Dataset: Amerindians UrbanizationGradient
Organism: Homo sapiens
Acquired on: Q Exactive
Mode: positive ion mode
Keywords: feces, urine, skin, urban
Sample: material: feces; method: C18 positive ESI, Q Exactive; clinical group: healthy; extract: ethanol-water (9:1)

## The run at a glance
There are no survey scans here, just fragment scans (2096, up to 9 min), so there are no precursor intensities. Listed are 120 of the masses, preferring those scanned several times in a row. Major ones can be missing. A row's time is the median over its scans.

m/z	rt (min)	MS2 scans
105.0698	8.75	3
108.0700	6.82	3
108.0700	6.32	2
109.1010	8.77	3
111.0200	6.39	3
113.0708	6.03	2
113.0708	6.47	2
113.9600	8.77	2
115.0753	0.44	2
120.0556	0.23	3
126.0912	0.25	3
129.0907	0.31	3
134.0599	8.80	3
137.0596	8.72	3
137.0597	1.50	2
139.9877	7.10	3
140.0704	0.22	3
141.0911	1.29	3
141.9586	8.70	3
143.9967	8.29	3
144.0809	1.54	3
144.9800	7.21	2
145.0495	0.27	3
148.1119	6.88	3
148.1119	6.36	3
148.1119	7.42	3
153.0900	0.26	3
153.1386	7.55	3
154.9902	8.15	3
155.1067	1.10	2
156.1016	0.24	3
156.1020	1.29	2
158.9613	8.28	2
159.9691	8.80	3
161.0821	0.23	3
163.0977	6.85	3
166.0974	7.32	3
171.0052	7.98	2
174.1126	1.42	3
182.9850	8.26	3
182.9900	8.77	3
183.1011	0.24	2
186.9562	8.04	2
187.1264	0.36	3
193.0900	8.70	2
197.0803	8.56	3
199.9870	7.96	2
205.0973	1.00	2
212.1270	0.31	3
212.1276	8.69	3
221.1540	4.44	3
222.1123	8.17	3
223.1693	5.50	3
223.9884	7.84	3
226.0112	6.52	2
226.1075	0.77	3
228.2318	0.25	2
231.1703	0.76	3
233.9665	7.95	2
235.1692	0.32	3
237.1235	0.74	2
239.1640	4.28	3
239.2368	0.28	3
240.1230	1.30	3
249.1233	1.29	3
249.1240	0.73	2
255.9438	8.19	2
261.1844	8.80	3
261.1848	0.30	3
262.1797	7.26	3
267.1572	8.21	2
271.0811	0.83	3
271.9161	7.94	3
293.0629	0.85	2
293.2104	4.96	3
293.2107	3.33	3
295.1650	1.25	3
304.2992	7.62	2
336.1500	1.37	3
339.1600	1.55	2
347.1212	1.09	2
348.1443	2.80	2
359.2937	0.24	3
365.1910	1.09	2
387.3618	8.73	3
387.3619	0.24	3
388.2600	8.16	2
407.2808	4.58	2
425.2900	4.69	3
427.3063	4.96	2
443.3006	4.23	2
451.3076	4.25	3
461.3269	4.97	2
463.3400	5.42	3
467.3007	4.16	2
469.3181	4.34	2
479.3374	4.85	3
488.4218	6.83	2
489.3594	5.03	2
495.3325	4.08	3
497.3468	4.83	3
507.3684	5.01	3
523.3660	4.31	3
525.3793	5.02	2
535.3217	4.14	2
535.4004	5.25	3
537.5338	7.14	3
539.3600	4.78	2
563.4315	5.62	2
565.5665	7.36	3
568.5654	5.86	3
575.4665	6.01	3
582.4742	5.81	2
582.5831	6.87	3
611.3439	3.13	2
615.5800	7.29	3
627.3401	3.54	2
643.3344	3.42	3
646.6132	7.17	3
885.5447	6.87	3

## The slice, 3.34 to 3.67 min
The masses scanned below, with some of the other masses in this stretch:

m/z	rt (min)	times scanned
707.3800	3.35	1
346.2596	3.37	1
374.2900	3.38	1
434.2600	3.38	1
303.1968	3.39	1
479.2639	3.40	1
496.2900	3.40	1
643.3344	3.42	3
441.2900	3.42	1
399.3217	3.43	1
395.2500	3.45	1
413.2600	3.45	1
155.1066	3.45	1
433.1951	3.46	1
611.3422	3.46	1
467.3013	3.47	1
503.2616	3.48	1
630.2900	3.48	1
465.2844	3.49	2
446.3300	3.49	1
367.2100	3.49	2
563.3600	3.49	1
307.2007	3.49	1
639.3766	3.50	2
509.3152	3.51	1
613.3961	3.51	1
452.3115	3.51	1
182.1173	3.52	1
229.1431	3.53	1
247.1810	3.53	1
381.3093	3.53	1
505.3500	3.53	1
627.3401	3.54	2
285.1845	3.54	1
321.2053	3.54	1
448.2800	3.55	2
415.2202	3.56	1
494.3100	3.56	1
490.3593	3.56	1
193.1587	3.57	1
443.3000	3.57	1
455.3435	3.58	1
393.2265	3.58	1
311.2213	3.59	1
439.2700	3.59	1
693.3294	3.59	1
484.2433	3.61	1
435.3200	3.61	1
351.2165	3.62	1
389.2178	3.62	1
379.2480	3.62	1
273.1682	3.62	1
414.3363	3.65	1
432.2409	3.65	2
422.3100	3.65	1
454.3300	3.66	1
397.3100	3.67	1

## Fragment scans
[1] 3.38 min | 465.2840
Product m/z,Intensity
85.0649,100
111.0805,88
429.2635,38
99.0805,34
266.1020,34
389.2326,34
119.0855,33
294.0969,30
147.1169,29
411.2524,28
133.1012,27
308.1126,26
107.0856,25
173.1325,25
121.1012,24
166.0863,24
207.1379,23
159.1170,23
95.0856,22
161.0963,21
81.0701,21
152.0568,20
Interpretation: Ion formula C26H41O7+; adduct and structure open.
Assigned peaks: 429.2635 = C26H37O5+ (loss of 2 H2O) | 411.2524 = C26H35O4+ (loss of 3 H2O) | 389.2326 = C23H33O5+ (loss of C3H8O2) | 207.1379 = C13H19O2+ | 173.1325 = C13H17+ | 161.0963 = C11H13O+ | 159.1170 = C12H15+ | 147.1169 = C11H15+ | 133.1012 = C10H13+ | 119.0855 = C9H11+ | 111.0805 = C7H11O+ | 107.0856 = C8H11+ | 99.0805 = C6H11O+ | 95.0856 = C7H11+ | 85.0649 = C5H9O+ | 81.0701 = C6H9+

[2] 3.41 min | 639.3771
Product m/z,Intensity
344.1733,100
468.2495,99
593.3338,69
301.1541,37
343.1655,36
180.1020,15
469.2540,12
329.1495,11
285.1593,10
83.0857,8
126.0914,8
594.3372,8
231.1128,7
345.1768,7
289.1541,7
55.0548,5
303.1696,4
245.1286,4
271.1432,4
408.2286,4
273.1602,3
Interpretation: Tentative composition C35H51N4O7+. Likely class: Tetrapyrroles and derivatives.
Assigned peaks: 593.3338 = C33H45N4O6+ (loss of C2H6O) | 468.2495 = C26H34N3O5+ | 343.1655 = C19H23N2O4+ | 329.1495 = C18H21N2O4+ | 301.1541 = C17H21N2O3+ | 289.1541 = C16H21N2O3+ | 285.1593 = C17H21N2O2+ | 231.1128 = C13H15N2O2+ | 180.1020 = C10H14NO2+ | 126.0914 = C7H12NO+ | 83.0857 = C6H11+ | 55.0548 = C4H7+

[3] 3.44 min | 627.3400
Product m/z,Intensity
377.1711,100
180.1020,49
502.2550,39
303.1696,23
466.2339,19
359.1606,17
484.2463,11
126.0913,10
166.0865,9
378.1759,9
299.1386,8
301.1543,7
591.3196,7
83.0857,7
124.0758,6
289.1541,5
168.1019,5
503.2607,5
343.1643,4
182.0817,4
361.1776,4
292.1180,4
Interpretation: Likely formula C33H46N4O8 ([M+H]+, ion C33H47N4O8+). Likely class: Tetrapyrroles and derivatives.
Assigned peaks: 591.3196 = C33H43N4O6+ (loss of 2 H2O) | 502.2550 = C26H36N3O7+ | 466.2339 = C26H32N3O5+ | 377.1711 = C19H25N2O6+ | 359.1606 = C19H23N2O5+ | 343.1643 = C19H23N2O4+ | 303.1696 = C17H23N2O3+ | 301.1543 = C17H21N2O3+ | 299.1386 = C17H19N2O3+ | 292.1180 = C15H18NO5+ | 289.1541 = C16H21N2O3+ | 182.0817 = C9H12NO3+ | 180.1020 = C10H14NO2+ | 168.1019 = C9H14NO2+ | 166.0865 = C9H12NO2+ | 126.0913 = C7H12NO+ | 124.0758 = C7H10NO+ | 83.0857 = C6H11+

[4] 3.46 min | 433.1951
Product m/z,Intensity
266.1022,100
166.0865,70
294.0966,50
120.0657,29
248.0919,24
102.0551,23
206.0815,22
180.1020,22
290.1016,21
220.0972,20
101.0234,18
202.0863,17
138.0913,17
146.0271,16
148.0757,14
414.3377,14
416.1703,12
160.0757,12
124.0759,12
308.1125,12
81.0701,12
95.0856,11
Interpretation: Ion formula C22H29N2O7+; adduct and structure open.
Assigned peaks: 416.1703 = C22H26NO7+ (loss of NH3) | 308.1125 = C15H18NO6+ | 294.0966 = C14H16NO6+ | 290.1016 = C15H16NO5+ | 266.1022 = C13H16NO5+ | 248.0919 = C13H14NO4+ | 220.0972 = C12H14NO3+ | 206.0815 = C11H12NO3+ | 202.0863 = C12H12NO2+ | 180.1020 = C10H14NO2+ | 166.0865 = C9H12NO2+ | 160.0757 = C10H10NO+ | 148.0757 = C9H10NO+ | 138.0913 = C8H12NO+ | 124.0759 = C7H10NO+ | 120.0657 = C4H10NO3+ | 102.0551 = C4H8NO2+ | 101.0234 = C4H5O3+ | 95.0856 = C7H11+ | 81.0701 = C6H9+

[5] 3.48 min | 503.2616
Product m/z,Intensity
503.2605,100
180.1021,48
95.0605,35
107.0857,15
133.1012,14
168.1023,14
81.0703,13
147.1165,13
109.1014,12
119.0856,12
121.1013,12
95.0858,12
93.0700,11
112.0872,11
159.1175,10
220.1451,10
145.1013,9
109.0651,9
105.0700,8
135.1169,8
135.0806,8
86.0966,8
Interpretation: Low-mass fragments fit 159.1175 C12H15+, 147.1165 C11H15+, 145.1013 C11H13+, 135.1169 C10H15+, 133.1012 C10H13+, 119.0856 C9H11+, 109.1014 C8H13+, 107.0857 C8H11+, 105.0700 C8H9+, 95.0858 C7H11+, 95.0605 C5H7N2+, 93.0700 C7H9+, 86.0966 C5H12N+, 81.0703 C6H9+. Possible markers: 86.0966 (leucine or isoleucine immonium).

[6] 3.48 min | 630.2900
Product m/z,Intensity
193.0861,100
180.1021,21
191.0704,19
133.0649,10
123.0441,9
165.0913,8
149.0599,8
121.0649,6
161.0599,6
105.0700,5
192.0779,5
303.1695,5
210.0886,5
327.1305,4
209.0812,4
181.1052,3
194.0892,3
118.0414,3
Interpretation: Tentative formulas, best first: C33H44NO11+, score 0.23.

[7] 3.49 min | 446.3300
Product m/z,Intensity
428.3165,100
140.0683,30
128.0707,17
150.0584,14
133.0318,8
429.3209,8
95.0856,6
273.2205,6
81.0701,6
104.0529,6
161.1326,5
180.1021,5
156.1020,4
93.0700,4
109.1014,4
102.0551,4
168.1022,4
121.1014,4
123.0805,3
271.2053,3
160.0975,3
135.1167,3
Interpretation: Low-mass fragments fit 161.1326 C12H17+, 95.0856 C7H11+, 81.0701 C6H9+.

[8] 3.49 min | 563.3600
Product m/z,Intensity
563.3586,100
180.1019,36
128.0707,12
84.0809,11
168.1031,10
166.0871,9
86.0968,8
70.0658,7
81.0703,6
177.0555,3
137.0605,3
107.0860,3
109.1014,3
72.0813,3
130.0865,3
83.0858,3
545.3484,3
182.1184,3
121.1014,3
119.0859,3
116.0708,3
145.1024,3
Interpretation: Low-mass fragments fit 168.1031 C9H14NO2+, 145.1024 C11H13+, 119.0859 C9H11+, 116.0708 C5H10NO2+, 109.1014 C8H13+, 107.0860 C8H11+, 86.0968 C5H12N+, 84.0809 C5H10N+, 83.0858 C6H11+, 81.0703 C6H9+, 72.0813 C4H10N+, 70.0658 C4H8N+. Possible markers: 86.0968 (leucine or isoleucine immonium), 84.0809 (lysine or pipecolate immonium), 70.0658 (proline immonium). Tentative formulas, best first: C33H47N4O4+, score 0.09.

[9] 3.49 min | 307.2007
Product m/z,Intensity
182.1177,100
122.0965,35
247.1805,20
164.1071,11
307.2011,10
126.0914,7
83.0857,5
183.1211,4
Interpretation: Tentative composition C17H27N2O3+.
Assigned peaks: 307.2011 = C17H27N2O3+ precursor | 247.1805 = C15H23N2O+ (loss of C2H4O2) | 182.1177 = C10H16NO2+ | 164.1071 = C10H14NO+ | 126.0914 = C7H12NO+ | 122.0965 = C8H12N+ | 83.0857 = C6H11+

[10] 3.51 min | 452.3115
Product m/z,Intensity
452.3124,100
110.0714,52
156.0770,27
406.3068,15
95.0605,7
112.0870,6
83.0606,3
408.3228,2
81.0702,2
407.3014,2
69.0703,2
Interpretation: Likely formula C24H41N3O5 ([M+H]+, ion C24H42N3O5+).
Assigned peaks: 452.3124 = C24H42N3O5+ precursor | 408.3228 = C23H42N3O3+ (loss of CO2) | 406.3068 = C23H40N3O3+ (loss of CH2O2) | 156.0770 = C6H10N3O2+ | 112.0870 = C5H10N3+ | 110.0714 = C5H8N3+ | 95.0605 = C5H7N2+ | 83.0606 = C4H7N2+
Chance of each structure for C24H41N3O5 [M+H]+: O=C(O)CCCCCCCCCCCCCCCCC(=O)NC(Cc1cnc[nH]1)C(=O)O (in silico) 0.09 | O=C(CCCCCCCC1OC1CCCCCCCCO)NC(Cc1cnc[nH]1)C(=O)O (in silico) 0.05 | other 0.86

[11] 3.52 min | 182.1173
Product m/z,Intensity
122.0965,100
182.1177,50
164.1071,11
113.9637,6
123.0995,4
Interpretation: Ion formula C10H16NO2+; adduct and structure open.
Assigned peaks: 182.1177 = C10H16NO2+ precursor | 164.1071 = C10H14NO+ (loss of H2O) | 122.0965 = C8H12N+ (loss of C2H4O2)

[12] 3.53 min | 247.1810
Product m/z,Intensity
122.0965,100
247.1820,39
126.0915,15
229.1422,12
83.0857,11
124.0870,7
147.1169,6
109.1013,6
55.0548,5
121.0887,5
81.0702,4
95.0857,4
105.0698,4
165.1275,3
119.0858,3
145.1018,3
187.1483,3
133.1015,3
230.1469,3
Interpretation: Tentative composition C15H23N2O+.
Assigned peaks: 247.1820 = C15H23N2O+ precursor | 147.1169 = C11H15+ | 126.0915 = C7H12NO+ | 122.0965 = C8H12N+ | 109.1013 = C8H13+ | 83.0857 = C6H11+ | 81.0702 = C6H9+ | 55.0548 = C4H7+

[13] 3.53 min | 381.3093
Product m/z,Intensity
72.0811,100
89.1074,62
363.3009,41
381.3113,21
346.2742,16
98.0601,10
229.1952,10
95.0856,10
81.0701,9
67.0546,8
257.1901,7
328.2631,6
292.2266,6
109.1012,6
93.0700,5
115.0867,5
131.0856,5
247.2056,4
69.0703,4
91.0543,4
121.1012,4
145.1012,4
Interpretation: Likely formula C22H40N2O3 ([M+H]+, ion C22H41N2O3+).
Assigned peaks: 381.3113 = C22H41N2O3+ precursor | 363.3009 = C22H39N2O2+ (loss of H2O) | 346.2742 = C22H36NO2+ (loss of H2O + NH3) | 328.2631 = C22H34NO+ (loss of 2 H2O + NH3) | 292.2266 = C18H30NO2+ (loss of C4H11NO) | 247.2056 = C17H27O+ | 145.1012 = C11H13+ | 131.0856 = C10H11+ | 115.0867 = C5H11N2O+ | 109.1012 = C8H13+ | 98.0601 = C5H8NO+ | 95.0856 = C7H11+ | 93.0700 = C7H9+ | 91.0543 = C7H7+ | 89.1074 = C4H13N2+ | 81.0701 = C6H9+ | 72.0811 = C4H10N+ | 69.0703 = C5H9+ | 67.0546 = C5H7+
Chance of each structure for C22H40N2O3 [M+H]+: CCCCCC(O)C=CC1CCC(=O)C1CCCCC(=O)NCCCCN (in silico) 0.11 | other 0.89

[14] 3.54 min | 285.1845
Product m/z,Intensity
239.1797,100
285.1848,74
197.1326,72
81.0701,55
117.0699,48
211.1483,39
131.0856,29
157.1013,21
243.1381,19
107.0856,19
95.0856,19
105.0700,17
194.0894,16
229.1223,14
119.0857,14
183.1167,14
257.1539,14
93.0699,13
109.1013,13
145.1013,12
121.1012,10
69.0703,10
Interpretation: Ion formula C19H25O2+; adduct and structure open.
Assigned peaks: 285.1848 = C19H25O2+ precursor | 257.1539 = C17H21O2+ (loss of C2H4) | 243.1381 = C16H19O2+ (loss of C3H6) | 239.1797 = C18H23+ (loss of CH2O2) | 229.1223 = C15H17O2+ (loss of C4H8) | 211.1483 = C16H19+ (loss of C3H6O2) | 197.1326 = C15H17+ (loss of C4H8O2) | 183.1167 = C14H15+ | 157.1013 = C12H13+ | 145.1013 = C11H13+ | 131.0856 = C10H11+ | 119.0857 = C9H11+ | 117.0699 = C9H9+ | 109.1013 = C8H13+ | 107.0856 = C8H11+ | 105.0700 = C8H9+ | 95.0856 = C7H11+ | 93.0699 = C7H9+ | 81.0701 = C6H9+ | 69.0703 = C5H9+

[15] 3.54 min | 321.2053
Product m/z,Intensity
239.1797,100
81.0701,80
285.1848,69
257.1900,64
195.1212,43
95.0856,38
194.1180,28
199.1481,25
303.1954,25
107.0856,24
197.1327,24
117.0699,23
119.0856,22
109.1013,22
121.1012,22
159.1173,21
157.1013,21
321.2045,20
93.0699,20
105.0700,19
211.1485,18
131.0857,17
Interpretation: Likely formula C19H28O4 ([M+H]+, ion C19H29O4+).
Assigned peaks: 321.2045 = C19H29O4+ precursor | 303.1954 = C19H27O3+ (loss of H2O) | 285.1848 = C19H25O2+ (loss of 2 H2O) | 257.1900 = C18H25O+ (loss of CH2O2 + H2O) | 239.1797 = C18H23+ | 211.1485 = C16H19+ | 199.1481 = C15H19+ | 159.1173 = C12H15+ | 157.1013 = C12H13+ | 131.0857 = C10H11+ | 119.0856 = C9H11+ | 117.0699 = C9H9+ | 109.1013 = C8H13+ | 107.0856 = C8H11+ | 105.0700 = C8H9+ | 95.0856 = C7H11+ | 93.0699 = C7H9+ | 81.0701 = C6H9+
Chance of each structure for C19H28O4 [M+H]+: CC12CCC(O)C3(C)C(=O)OC(C(O)C45CCC(CCC14)C5)C23 0.28 | Atractyligenin, C=C1C2CCC3C4(C)CC(O)CC(C(=O)O)C4CCC3(C2)C1O 0.22 | 3-HYDROXY-4-(SUCCIN-2-YL)-CARYOLANE delta-LACTONE, CC12CCC3C(CC3(C)C)C3(C1)OC(=O)CC(C(=O)O)C3CC2 0.06 | other 0.44

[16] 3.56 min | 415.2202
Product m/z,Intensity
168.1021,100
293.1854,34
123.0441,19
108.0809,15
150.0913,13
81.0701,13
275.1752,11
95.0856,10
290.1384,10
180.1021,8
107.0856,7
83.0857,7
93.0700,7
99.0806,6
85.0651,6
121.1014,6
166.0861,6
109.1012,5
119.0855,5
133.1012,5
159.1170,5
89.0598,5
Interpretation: Tentative composition C23H31N2O5+.
Assigned peaks: 293.1854 = C16H25N2O3+ | 290.1384 = C16H20NO4+ | 275.1752 = C16H23N2O2+ | 180.1021 = C10H14NO2+ | 168.1021 = C9H14NO2+ | 166.0861 = C9H12NO2+ | 159.1170 = C12H15+ | 150.0913 = C9H12NO+ | 133.1012 = C10H13+ | 123.0441 = C7H7O2+ | 119.0855 = C9H11+ | 109.1012 = C8H13+ | 108.0809 = C7H10N+ | 107.0856 = C8H11+ | 99.0806 = C6H11O+ | 95.0856 = C7H11+ | 93.0700 = C7H9+ | 85.0651 = C5H9O+ | 83.0857 = C6H11+ | 81.0701 = C6H9+

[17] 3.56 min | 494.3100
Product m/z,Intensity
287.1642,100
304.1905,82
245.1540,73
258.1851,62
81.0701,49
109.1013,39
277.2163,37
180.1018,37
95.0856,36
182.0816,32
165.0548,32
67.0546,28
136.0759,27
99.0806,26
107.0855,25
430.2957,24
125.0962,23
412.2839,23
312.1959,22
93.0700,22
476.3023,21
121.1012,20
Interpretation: Likely formula C27H43NO7 ([M+H]+, ion C27H44NO7+).
Assigned peaks: 476.3023 = C27H42NO6+ (loss of H2O) | 430.2957 = C26H40NO4+ (loss of CH2O2 + H2O) | 412.2839 = C26H38NO3+ | 304.1905 = C18H26NO3+ | 287.1642 = C18H23O3+ | 277.2163 = C18H29O2+ | 258.1851 = C17H24NO+ | 245.1540 = C16H21O2+ | 182.0816 = C9H12NO3+ | 180.1018 = C10H14NO2+ | 165.0548 = C9H9O3+ | 136.0759 = C8H10NO+ | 125.0962 = C8H13O+ | 109.1013 = C8H13+ | 107.0855 = C8H11+ | 99.0806 = C6H11O+ | 95.0856 = C7H11+ | 93.0700 = C7H9+ | 81.0701 = C6H9+ | 67.0546 = C5H7+

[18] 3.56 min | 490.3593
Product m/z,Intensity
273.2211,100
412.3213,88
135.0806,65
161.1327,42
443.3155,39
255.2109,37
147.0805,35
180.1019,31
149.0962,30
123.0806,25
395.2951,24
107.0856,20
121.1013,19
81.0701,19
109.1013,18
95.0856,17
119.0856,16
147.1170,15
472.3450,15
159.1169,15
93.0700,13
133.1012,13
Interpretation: Low-mass fragments fit 161.1327 C12H17+, 159.1169 C12H15+, 147.1170 C11H15+, 133.1012 C10H13+, 119.0856 C9H11+, 109.1013 C8H13+, 107.0856 C8H11+, 95.0856 C7H11+, 93.0700 C7H9+, 81.0701 C6H9+.

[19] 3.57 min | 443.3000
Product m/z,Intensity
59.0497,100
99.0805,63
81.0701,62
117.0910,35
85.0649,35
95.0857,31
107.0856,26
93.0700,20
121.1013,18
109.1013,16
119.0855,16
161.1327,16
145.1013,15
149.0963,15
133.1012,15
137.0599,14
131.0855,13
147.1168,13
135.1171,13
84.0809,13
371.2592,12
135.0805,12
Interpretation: Low-mass fragments fit 161.1327 C12H17+, 147.1168 C11H15+, 145.1013 C11H13+, 135.1171 C10H15+, 133.1012 C10H13+, 131.0855 C10H11+, 119.0855 C9H11+, 109.1013 C8H13+, 107.0856 C8H11+, 95.0857 C7H11+, 93.0700 C7H9+, 84.0809 C5H10N+, 81.0701 C6H9+, 59.0497 C3H7O+.

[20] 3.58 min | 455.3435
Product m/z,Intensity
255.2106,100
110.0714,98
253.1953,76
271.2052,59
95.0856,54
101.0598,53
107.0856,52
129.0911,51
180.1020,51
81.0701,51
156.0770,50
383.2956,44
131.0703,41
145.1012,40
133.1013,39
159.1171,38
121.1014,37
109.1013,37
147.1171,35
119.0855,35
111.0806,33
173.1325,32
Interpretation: Low-mass fragments fit 173.1325 C13H17+, 159.1171 C12H15+, 147.1171 C11H15+, 145.1012 C11H13+, 133.1013 C10H13+, 119.0855 C9H11+, 109.1013 C8H13+, 107.0856 C8H11+, 95.0856 C7H11+, 81.0701 C6H9+.

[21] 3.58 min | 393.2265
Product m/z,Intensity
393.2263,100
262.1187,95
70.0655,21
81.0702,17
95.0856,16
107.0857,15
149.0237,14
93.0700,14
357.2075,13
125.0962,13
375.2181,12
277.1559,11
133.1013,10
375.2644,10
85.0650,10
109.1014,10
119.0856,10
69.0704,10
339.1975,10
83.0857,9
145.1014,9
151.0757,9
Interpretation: Formula only (level 4): ion C22H33O6+; adduct uncertain.
Assigned peaks: 393.2263 = C22H33O6+ precursor | 375.2181 = C22H31O5+ (loss of H2O) | 357.2075 = C22H29O4+ (loss of 2 H2O) | 339.1975 = C22H27O3+ (loss of 3 H2O) | 262.1187 = C15H18O4+• | 151.0757 = C9H11O2+ | 149.0237 = C8H5O3+ | 145.1014 = C11H13+ | 133.1013 = C10H13+ | 125.0962 = C8H13O+ | 119.0856 = C9H11+ | 109.1014 = C8H13+ | 107.0857 = C8H11+ | 95.0856 = C7H11+ | 93.0700 = C7H9+ | 85.0650 = C5H9O+ | 83.0857 = C6H11+ | 81.0702 = C6H9+ | 69.0704 = C5H9+

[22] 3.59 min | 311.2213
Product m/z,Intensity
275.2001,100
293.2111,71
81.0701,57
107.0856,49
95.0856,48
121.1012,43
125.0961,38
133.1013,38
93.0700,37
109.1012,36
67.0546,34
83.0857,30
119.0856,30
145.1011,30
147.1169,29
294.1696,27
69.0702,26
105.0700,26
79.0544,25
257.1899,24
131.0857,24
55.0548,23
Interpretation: Ion formula C18H31O4+; adduct and structure open. Likely class: Fatty Acyls.
Assigned peaks: 293.2111 = C18H29O3+ (loss of H2O) | 275.2001 = C18H27O2+ (loss of 2 H2O) | 257.1899 = C18H25O+ (loss of 3 H2O) | 147.1169 = C11H15+ | 145.1011 = C11H13+ | 133.1013 = C10H13+ | 131.0857 = C10H11+ | 125.0961 = C8H13O+ | 119.0856 = C9H11+ | 109.1012 = C8H13+ | 107.0856 = C8H11+ | 105.0700 = C8H9+ | 95.0856 = C7H11+ | 93.0700 = C7H9+ | 83.0857 = C6H11+ | 81.0701 = C6H9+ | 79.0544 = C6H7+ | 69.0702 = C5H9+ | 67.0546 = C5H7+ | 55.0548 = C4H7+

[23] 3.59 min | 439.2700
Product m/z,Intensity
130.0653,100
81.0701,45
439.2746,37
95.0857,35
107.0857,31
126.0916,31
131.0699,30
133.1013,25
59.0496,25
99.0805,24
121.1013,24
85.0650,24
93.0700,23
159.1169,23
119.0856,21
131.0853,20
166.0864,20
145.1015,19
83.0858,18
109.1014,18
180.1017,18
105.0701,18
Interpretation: Low-mass fragments fit 159.1169 C12H15+, 145.1015 C11H13+, 133.1013 C10H13+, 131.0853 C10H11+, 130.0653 C9H8N+, 119.0856 C9H11+, 109.1014 C8H13+, 107.0857 C8H11+, 105.0701 C8H9+, 95.0857 C7H11+, 93.0700 C7H9+, 83.0858 C6H11+, 81.0701 C6H9+, 59.0496 C3H7O+. Possible markers: 130.0653 (indole methylene). Tentative formulas, best first: C25H35N4O3+, score 0.16.

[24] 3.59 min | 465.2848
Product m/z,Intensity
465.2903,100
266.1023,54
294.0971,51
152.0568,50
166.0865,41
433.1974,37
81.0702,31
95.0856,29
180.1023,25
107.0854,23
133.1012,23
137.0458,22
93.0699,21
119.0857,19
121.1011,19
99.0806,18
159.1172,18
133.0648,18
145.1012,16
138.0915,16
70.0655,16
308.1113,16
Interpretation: Low-mass fragments fit 159.1172 C12H15+, 145.1012 C11H13+, 133.1012 C10H13+, 119.0857 C9H11+, 107.0854 C8H11+, 95.0856 C7H11+, 93.0699 C7H9+, 81.0702 C6H9+, 70.0655 C4H8N+. Possible markers: 70.0655 (proline immonium).

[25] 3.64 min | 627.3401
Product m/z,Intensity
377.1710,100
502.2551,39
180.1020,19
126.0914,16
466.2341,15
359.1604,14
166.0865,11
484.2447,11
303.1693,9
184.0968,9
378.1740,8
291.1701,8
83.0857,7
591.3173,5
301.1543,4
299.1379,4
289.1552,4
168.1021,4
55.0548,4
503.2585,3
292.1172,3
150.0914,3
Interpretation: Likely formula C33H46N4O8 ([M+H]+, ion C33H47N4O8+). Likely class: Tetrapyrroles and derivatives.
Assigned peaks: 591.3173 = C33H43N4O6+ (loss of 2 H2O) | 502.2551 = C26H36N3O7+ | 484.2447 = C26H34N3O6+ | 466.2341 = C26H32N3O5+ | 377.1710 = C19H25N2O6+ | 359.1604 = C19H23N2O5+ | 303.1693 = C17H23N2O3+ | 301.1543 = C17H21N2O3+ | 299.1379 = C17H19N2O3+ | 291.1701 = C16H23N2O3+ | 184.0968 = C9H14NO3+ | 180.1020 = C10H14NO2+ | 166.0865 = C9H12NO2+ | 126.0914 = C7H12NO+ | 83.0857 = C6H11+

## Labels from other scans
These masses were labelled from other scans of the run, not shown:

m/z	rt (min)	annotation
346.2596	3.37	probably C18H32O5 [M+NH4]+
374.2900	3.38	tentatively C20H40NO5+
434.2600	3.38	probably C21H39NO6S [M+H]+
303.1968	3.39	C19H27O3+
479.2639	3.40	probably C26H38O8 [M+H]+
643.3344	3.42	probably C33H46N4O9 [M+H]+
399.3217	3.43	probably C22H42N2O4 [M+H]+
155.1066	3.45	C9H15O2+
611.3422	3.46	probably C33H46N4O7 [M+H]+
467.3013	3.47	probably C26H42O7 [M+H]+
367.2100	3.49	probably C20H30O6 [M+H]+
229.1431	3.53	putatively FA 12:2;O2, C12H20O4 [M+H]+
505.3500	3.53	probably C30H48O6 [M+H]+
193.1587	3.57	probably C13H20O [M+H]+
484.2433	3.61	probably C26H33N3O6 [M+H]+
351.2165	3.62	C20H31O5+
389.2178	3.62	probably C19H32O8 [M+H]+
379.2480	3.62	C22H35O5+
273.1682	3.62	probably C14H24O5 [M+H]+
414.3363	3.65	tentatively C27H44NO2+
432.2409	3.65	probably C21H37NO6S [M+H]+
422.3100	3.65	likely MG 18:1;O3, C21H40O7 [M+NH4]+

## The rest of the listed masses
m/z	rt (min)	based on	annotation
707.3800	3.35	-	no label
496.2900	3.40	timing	probably [M+NH4]+ of the molecule that gives 479.2639 (C26H38O8)
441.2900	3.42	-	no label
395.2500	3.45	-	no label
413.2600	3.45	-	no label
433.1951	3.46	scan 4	C22H29N2O7+
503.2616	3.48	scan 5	no label
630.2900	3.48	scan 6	no label
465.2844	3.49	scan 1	C26H41O7+
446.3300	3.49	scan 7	no label
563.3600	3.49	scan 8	no label
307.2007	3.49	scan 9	tentatively C17H27N2O3+
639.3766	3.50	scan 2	tentatively C35H51N4O7+
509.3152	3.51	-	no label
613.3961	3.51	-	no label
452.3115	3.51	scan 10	probably C24H41N3O5 [M+H]+
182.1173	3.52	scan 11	C10H16NO2+
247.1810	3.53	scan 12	tentatively C15H23N2O+
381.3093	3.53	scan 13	probably C22H40N2O3 [M+H]+
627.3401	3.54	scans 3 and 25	probably C33H46N4O8 [M+H]+
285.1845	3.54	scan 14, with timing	probably [M+H-2H2O]+ of the molecule that gives 321.2053 (C19H28O4)
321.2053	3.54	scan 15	probably C19H28O4 [M+H]+
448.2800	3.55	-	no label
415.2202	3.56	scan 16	tentatively C23H31N2O5+
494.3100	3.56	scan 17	probably C27H43NO7 [M+H]+
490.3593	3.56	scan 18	no label
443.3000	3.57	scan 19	no label
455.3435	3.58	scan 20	no label
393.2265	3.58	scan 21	C22H33O6+
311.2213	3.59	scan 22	C18H31O4+
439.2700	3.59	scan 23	no label
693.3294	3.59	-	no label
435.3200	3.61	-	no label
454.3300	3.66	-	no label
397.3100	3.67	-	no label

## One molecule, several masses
- At 3.40 min, 2 masses probably come from one molecule, C26H38O8: 479.2639 [M+H]+ and 496.2900 [M+NH4]+.
- At 3.54 min, 2 masses probably come from one molecule, C19H28O4: 321.2053 [M+H]+ and 285.1845 [M+H-2H2O]+.